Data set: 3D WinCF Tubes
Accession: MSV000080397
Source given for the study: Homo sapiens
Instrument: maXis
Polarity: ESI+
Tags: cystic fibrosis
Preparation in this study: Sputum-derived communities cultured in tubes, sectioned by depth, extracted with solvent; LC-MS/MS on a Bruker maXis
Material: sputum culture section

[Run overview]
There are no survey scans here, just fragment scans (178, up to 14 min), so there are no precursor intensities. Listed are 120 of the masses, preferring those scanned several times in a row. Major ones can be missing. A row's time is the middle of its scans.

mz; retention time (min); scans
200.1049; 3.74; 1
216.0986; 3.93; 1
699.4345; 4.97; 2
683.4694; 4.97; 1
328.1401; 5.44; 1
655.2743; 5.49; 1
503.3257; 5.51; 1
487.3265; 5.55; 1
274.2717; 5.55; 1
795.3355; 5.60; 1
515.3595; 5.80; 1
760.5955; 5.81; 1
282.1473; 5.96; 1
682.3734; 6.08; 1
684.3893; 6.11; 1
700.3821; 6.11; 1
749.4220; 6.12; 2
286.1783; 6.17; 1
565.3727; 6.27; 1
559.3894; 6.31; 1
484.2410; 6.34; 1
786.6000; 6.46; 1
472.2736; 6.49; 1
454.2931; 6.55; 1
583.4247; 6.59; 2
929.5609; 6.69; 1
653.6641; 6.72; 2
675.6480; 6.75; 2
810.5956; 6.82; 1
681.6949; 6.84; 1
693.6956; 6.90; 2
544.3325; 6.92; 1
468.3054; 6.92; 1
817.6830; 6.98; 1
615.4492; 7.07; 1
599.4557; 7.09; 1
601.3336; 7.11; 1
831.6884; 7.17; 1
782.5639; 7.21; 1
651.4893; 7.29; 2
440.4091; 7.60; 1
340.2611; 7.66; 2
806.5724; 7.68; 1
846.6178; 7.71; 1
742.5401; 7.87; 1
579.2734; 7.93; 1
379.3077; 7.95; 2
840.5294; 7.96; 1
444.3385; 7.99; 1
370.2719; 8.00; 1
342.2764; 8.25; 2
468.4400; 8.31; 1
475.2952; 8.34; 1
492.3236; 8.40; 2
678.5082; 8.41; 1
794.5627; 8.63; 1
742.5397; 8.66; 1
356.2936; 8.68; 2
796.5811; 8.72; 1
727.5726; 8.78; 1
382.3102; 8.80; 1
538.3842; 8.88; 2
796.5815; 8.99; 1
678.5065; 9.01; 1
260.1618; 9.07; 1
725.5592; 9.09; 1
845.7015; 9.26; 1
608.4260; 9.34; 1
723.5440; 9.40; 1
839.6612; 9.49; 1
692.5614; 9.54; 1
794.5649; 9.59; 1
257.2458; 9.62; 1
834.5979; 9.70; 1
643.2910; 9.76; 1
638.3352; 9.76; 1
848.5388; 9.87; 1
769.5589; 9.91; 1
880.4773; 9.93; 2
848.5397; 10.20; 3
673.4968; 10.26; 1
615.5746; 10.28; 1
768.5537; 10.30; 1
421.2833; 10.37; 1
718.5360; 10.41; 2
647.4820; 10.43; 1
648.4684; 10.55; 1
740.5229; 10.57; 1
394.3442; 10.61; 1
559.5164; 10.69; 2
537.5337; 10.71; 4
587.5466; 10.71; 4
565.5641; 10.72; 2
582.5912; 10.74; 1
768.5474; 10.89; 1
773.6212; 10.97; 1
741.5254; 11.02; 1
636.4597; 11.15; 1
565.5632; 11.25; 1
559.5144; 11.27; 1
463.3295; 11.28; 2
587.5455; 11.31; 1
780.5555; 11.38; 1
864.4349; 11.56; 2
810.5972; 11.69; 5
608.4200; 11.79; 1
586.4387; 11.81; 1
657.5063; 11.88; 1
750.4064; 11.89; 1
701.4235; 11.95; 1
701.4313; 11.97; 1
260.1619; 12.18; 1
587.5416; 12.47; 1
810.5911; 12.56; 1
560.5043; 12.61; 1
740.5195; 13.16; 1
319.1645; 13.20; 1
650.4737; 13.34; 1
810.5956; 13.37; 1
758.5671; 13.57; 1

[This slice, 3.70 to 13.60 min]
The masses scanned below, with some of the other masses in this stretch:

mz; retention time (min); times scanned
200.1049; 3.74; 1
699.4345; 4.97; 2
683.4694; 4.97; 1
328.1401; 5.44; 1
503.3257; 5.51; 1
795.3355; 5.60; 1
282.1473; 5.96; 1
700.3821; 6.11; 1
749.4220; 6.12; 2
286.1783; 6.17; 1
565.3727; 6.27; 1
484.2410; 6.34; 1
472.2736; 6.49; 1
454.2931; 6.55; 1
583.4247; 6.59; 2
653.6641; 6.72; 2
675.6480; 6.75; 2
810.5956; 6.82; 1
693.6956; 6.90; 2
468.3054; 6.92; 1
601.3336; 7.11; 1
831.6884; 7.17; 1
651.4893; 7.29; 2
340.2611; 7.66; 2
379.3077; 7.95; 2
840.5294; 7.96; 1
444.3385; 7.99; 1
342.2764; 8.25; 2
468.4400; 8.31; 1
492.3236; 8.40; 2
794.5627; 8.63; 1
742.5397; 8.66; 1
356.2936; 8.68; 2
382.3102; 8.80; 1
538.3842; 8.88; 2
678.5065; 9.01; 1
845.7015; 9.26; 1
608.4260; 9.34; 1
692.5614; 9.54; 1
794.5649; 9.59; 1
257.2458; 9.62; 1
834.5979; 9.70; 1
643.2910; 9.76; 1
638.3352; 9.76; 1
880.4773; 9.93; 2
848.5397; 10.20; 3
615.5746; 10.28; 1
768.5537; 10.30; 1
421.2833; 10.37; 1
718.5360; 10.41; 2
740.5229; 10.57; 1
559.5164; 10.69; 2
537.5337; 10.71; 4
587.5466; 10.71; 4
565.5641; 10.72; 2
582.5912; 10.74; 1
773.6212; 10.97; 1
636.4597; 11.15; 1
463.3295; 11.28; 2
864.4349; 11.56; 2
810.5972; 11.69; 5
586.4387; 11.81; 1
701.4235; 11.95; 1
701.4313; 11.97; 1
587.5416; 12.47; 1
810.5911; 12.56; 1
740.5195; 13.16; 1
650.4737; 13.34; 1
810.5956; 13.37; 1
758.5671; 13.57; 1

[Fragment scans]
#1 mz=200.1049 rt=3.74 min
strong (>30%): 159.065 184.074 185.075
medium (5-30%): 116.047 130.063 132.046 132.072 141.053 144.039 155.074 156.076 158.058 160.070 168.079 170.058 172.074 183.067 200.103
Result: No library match. No formula scored well. Precursor loses C2H4 to 172.074, CH4O to 168.079, C3H6 to 158.058.

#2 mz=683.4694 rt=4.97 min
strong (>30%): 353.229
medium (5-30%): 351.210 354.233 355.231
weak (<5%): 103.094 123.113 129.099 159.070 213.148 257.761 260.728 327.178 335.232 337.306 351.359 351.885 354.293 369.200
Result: Ion formula probably C36H68NaO10+. Confidence 0.52.
Peaks: 355.231 C16H35O8+

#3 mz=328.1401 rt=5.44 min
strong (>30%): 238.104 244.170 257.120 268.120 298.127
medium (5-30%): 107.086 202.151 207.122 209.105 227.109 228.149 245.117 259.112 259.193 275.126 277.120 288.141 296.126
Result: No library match. No formula scored well. Precursor loses CH2O to 298.127, C2H4O2 to 268.120. Low-mass fragments fit 107.086 C8H11+.

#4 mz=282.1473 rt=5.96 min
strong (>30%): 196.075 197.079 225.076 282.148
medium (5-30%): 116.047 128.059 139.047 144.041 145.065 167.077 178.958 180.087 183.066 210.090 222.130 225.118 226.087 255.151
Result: Ion formula probably C18H20NO2+.

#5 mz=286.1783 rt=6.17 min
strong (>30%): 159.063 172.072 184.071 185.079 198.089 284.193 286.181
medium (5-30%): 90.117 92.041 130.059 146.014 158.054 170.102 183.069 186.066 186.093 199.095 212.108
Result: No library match. No formula scored well.

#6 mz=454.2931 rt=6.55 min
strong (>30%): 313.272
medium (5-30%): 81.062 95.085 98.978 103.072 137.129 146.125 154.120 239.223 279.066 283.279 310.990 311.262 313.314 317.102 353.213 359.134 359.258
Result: Fragments are those of a lysophosphatidylethanolamine. Mass fits LPE 16:0, C21H44NO7P, as [M+H]+. Branching and the place of the chain on the backbone are not determined.
Peaks: 313.272 C19H37O3+ (C2H8NO4P lost); 95.085 C7H11+

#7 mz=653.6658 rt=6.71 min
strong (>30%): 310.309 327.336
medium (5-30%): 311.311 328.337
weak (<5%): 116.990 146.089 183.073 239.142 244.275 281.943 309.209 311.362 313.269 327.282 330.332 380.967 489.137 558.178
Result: Ion formula probably C40H85N4O2+. This ion alone may not settle the call. Confidence 0.84.
Peaks: 327.336 C20H43N2O+; 310.309 C20H40NO+

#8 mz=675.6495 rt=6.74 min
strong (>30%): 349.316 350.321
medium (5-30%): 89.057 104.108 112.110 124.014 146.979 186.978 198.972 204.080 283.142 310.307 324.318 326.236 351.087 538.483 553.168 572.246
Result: Ion formula probably C40H84N4NaO2+. This ion alone may not settle the call. Confidence 0.85.
Peaks: 349.316 C20H42N2NaO+; 310.307 C20H40NO+; 104.108 C5H14NO+

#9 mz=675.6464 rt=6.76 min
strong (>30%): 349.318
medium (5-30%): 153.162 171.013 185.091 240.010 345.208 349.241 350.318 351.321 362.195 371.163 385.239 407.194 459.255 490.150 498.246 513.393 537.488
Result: Ion formula probably C40H84N4NaO2+. This ion alone may not settle the call. Confidence 0.73.
Peaks: 350.318 C21H40N3O+; 153.162 C11H21+

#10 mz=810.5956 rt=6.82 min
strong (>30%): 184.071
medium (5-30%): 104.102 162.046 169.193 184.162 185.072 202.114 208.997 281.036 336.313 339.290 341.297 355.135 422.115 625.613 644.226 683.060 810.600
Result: PC 38:4, C46H84NO8P, [M+H]+; phosphatidylcholine by its class-specific fragments.
Peaks: 810.600 C46H85NO8P+ precursor; 625.613 C40H81O4+ (C6H4NO4P lost); 339.290 C21H39O3+; 208.997 C9H6O4P+; 169.193 C12H25+

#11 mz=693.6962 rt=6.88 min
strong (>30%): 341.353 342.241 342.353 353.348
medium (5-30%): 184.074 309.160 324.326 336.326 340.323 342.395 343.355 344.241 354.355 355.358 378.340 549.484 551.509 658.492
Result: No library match. Ranked ion formulas (unconfirmed): C43H89N4O2+, score 0.13.

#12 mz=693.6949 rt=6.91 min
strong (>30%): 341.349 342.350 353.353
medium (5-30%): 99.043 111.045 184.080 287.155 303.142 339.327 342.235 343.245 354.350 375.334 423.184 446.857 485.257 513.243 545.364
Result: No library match. Ranked ion formulas (unconfirmed): C43H89N4O2+, score 0.09. Low-mass fragments fit 111.045 C6H7O2+.

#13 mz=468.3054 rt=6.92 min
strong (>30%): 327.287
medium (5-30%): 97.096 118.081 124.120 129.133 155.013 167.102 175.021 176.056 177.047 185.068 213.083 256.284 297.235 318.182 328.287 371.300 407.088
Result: Level 3: LPE 17:0 | C22H46NO7P | [M+H]+.
Peaks: 327.287 C20H39O3+ (C2H8NO4P lost)

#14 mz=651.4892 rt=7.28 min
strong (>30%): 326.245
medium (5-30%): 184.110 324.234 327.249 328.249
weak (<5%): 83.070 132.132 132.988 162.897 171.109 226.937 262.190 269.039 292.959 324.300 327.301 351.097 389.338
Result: Ion formula probably C44H63N2O2+. This ion alone may not settle the call. Confidence 0.68.
Peaks: 326.245 C22H32NO+; 324.234 C22H30NO+; 184.110 C13H14N+

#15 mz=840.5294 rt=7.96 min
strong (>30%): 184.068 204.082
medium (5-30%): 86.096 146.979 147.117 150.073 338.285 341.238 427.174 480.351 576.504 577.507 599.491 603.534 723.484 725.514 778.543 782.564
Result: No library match. No formula scored well. Low-mass fragments fit 147.117 C11H15+, 86.096 C5H12N+.

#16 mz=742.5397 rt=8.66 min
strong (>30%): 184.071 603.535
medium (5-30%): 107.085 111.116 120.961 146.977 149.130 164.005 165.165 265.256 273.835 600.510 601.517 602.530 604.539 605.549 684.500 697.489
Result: The ion is C41H77NO8P+. Confidence 0.90. Class: Glycerophospholipids.
Peaks: 684.500 C38H71NO7P+ (C3H6O lost); 605.549 C39H73O4+ (C2H4NO4P lost); 603.535 C39H71O4+ (C2H6NO4P lost); 601.517 C39H69O4+ (C2H8NO4P lost); 600.510 C35H71NO4P+ (C6H6O4 lost); 111.116 C8H15+; 107.085 C8H11+

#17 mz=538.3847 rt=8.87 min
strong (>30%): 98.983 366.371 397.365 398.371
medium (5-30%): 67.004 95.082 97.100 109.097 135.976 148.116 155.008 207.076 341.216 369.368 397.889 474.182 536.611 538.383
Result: lysophosphatidylethanolamine; LPE 22:0; C27H56NO7P; [M+H]+.
Peaks: 538.383 C27H57NO7P+ precursor; 397.365 C25H49O3+ (C2H8NO4P lost); 369.368 C24H49O2+ (C3H8NO5P lost); 366.371 C24H48NO+ (C3H9O6P lost); 207.076 C8H16O4P+; 98.983 H4O4P+; 97.100 C7H13+

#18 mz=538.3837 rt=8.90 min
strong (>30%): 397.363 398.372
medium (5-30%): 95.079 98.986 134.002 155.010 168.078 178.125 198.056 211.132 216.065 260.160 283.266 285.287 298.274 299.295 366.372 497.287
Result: Ion formula probably C27H57NO7P+. Confidence 0.54. Class: Glycerophospholipids.
Peaks: 397.363 C25H49O3+ (C2H8NO4P lost); 366.372 C24H48NO+ (C3H9O6P lost); 299.295 C19H39O2+; 298.274 C18H36NO2+; 211.132 C12H19O3+; 168.078 C5H15NO3P+; 155.010 C3H8O5P+

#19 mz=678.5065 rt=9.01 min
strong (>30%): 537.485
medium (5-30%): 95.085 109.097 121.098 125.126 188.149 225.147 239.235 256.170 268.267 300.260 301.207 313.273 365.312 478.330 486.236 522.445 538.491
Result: PE 31:0, C36H72NO8P, [M+H]+; phosphatidylethanolamine by its class-specific fragments.
Peaks: 537.485 C34H65O4+ (C2H8NO4P lost); 478.330 C24H49NO6P+; 313.273 C19H37O3+; 256.170 C17H22NO+; 239.235 C16H31O+; 225.147 C13H21O3+; 95.085 C7H11+

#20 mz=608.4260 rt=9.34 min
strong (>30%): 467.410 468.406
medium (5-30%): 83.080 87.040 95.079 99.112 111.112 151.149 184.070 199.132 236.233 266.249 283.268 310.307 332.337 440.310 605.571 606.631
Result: Ion formula probably C31H63NO8P+.

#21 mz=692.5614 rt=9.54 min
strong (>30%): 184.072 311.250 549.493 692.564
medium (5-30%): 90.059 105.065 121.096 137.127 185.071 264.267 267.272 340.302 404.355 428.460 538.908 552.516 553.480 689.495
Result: Lipid: PC O-30:0 (C38H78NO7P, [M+H]+).
Peaks: 692.564 C38H79NO7P+ precursor; 264.267 C18H34N+

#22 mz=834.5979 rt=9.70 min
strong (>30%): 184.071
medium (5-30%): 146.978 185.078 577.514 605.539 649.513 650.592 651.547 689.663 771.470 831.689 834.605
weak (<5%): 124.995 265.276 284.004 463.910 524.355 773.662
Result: The ion is C48H85NO8P+. Confidence 0.98. Class: Glycerophospholipids.
Peaks: 834.605 C48H85NO8P+ precursor; 577.514 C37H69O4+

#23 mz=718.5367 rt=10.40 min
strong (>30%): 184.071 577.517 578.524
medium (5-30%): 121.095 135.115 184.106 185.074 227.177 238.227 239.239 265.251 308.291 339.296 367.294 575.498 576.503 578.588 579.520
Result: The ion is C39H77NO8P+. Confidence 0.98. Class: Glycerophospholipids.
Peaks: 578.588 C38H76NO2+ (CHO6P lost); 578.524 C33H73NO4P+ (C6H4O4 lost); 577.517 C37H69O4+ (C2H8NO4P lost); 367.294 C19H44O4P+; 308.291 C20H38NO+; 265.251 C18H33O+; 227.177 C17H23+; 135.115 C10H15+

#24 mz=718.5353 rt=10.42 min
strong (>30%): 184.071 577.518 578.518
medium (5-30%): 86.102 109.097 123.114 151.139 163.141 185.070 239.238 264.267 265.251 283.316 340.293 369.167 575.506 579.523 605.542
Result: The ion is C39H77NO8P+. Confidence 0.98. Class: Glycerophospholipids.
Peaks: 577.518 C37H69O4+ (C2H8NO4P lost); 575.506 C37H67O4+; 265.251 C18H33O+; 264.267 C18H34N+; 239.238 C16H31O+

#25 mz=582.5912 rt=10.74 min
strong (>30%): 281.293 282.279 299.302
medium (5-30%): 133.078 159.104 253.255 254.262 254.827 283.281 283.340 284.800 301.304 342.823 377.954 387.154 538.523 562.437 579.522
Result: The ion is C36H76N3O2+. This ion alone may not settle the call. Confidence 0.96.
Peaks: 299.302 C18H39N2O+; 282.279 C18H36NO+; 281.293 C18H37N2+

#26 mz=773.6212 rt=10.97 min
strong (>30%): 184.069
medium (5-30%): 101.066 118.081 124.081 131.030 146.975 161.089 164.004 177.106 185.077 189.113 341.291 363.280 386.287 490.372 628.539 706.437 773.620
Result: Ion formula probably C44H87NO7P+. The selected precursor is its M+1 isotope peak.

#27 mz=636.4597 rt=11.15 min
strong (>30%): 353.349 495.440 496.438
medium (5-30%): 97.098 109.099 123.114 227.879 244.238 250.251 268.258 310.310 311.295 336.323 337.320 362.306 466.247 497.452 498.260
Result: Lipid: PE 28:0 (C33H66NO8P, [M+H]+).
Peaks: 497.452 C31H61O4+ (C2H6NO4P lost); 495.440 C31H59O4+ (C2H8NO4P lost); 336.323 C22H42NO+; 311.295 C20H39O2+; 310.310 C20H40NO+; 250.251 C17H32N+

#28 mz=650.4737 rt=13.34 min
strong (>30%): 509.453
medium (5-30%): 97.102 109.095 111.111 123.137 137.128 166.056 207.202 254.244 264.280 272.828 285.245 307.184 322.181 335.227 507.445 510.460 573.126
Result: Lipid: PE 29:0 (C34H68NO8P, [M+H]+). Only the total of carbons and double bonds is known.
Peaks: 509.453 C32H61O4+ (C2H8NO4P lost); 97.102 C7H13+

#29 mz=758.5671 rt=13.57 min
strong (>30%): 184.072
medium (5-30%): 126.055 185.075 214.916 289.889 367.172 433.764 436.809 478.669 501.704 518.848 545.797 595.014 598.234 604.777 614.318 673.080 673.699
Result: Fragments are those of a phosphatidylcholine. Mass fits PC 34:2, C42H80NO8P, as [M+H]+.
Peaks: 126.055 C6H8NO2+

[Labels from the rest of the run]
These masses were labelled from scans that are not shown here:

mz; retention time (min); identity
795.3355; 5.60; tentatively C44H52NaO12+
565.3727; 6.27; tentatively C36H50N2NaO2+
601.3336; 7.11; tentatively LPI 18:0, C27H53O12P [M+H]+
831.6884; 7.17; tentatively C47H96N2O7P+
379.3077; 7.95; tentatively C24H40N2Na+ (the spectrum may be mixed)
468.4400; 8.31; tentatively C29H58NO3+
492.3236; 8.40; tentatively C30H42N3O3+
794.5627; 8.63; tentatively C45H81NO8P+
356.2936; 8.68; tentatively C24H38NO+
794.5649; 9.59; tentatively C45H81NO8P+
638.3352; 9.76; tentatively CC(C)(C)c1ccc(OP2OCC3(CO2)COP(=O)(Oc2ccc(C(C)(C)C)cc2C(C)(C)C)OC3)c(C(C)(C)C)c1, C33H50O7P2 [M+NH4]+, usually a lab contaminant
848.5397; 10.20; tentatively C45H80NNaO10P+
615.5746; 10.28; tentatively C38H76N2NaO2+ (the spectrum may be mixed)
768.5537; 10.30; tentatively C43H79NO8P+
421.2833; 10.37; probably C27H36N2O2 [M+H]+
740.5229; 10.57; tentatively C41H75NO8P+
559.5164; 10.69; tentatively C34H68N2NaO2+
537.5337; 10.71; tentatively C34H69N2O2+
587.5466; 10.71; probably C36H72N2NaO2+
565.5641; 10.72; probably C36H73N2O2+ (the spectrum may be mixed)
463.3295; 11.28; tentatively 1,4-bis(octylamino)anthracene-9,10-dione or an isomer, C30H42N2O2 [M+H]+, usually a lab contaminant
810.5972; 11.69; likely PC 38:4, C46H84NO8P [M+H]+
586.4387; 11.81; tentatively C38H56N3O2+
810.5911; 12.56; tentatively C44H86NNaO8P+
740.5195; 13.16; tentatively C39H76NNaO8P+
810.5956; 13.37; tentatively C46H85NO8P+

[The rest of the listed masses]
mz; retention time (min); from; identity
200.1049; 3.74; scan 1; no label
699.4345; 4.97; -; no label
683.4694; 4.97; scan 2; tentatively C36H68NaO10+
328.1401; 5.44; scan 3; no label
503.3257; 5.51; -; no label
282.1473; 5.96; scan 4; tentatively C18H20NO2+
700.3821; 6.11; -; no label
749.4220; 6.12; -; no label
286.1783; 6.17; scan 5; no label
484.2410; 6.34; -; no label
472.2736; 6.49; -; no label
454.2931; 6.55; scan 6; LPE 16:0, C21H44NO7P [M+H]+
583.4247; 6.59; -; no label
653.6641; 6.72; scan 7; tentatively C40H85N4O2+
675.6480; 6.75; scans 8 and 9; tentatively C40H84N4NaO2+
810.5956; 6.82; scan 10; PC 38:4, C46H84NO8P [M+H]+
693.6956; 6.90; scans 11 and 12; no label
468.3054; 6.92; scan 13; LPE 17:0, C22H46NO7P [M+H]+
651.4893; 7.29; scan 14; tentatively C44H63N2O2+
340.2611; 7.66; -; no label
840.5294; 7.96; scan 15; no label
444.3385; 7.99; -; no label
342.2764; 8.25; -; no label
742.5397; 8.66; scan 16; C41H77NO8P+
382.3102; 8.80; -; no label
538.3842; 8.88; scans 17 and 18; LPE 22:0, C27H56NO7P [M+H]+
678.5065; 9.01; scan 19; PE 31:0, C36H72NO8P [M+H]+
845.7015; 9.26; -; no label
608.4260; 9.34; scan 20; tentatively C31H63NO8P+
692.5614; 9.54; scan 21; PC O-30:0, C38H78NO7P [M+H]+
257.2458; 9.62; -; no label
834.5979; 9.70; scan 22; C48H85NO8P+
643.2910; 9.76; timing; probably [M+Na]+ of the molecule that gives 638.3352 (C33H50O7P2), usually a lab contaminant
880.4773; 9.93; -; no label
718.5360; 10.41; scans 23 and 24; C39H77NO8P+
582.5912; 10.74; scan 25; probably C36H76N3O2+
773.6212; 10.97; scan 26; perhaps an isotope peak of C44H87NO7P+
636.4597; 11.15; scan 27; PE 28:0, C33H66NO8P [M+H]+
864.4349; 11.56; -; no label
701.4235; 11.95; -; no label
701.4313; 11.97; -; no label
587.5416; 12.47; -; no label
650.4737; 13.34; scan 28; PE 29:0, C34H68NO8P [M+H]+
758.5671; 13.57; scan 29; PC 34:2, C42H80NO8P [M+H]+

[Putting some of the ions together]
- At 9.76 min, 2 masses probably come from one molecule, tentatively CC(C)(C)c1ccc(OP2OCC3(CO2)COP(=O)(Oc2ccc(C(C)(C)C)cc2C(C)(C)C)OC3)c(C(C)(C)C)c1 (C33H50O7P2), usually a lab contaminant: 638.3352 [M+NH4]+ and 643.2910 [M+Na]+.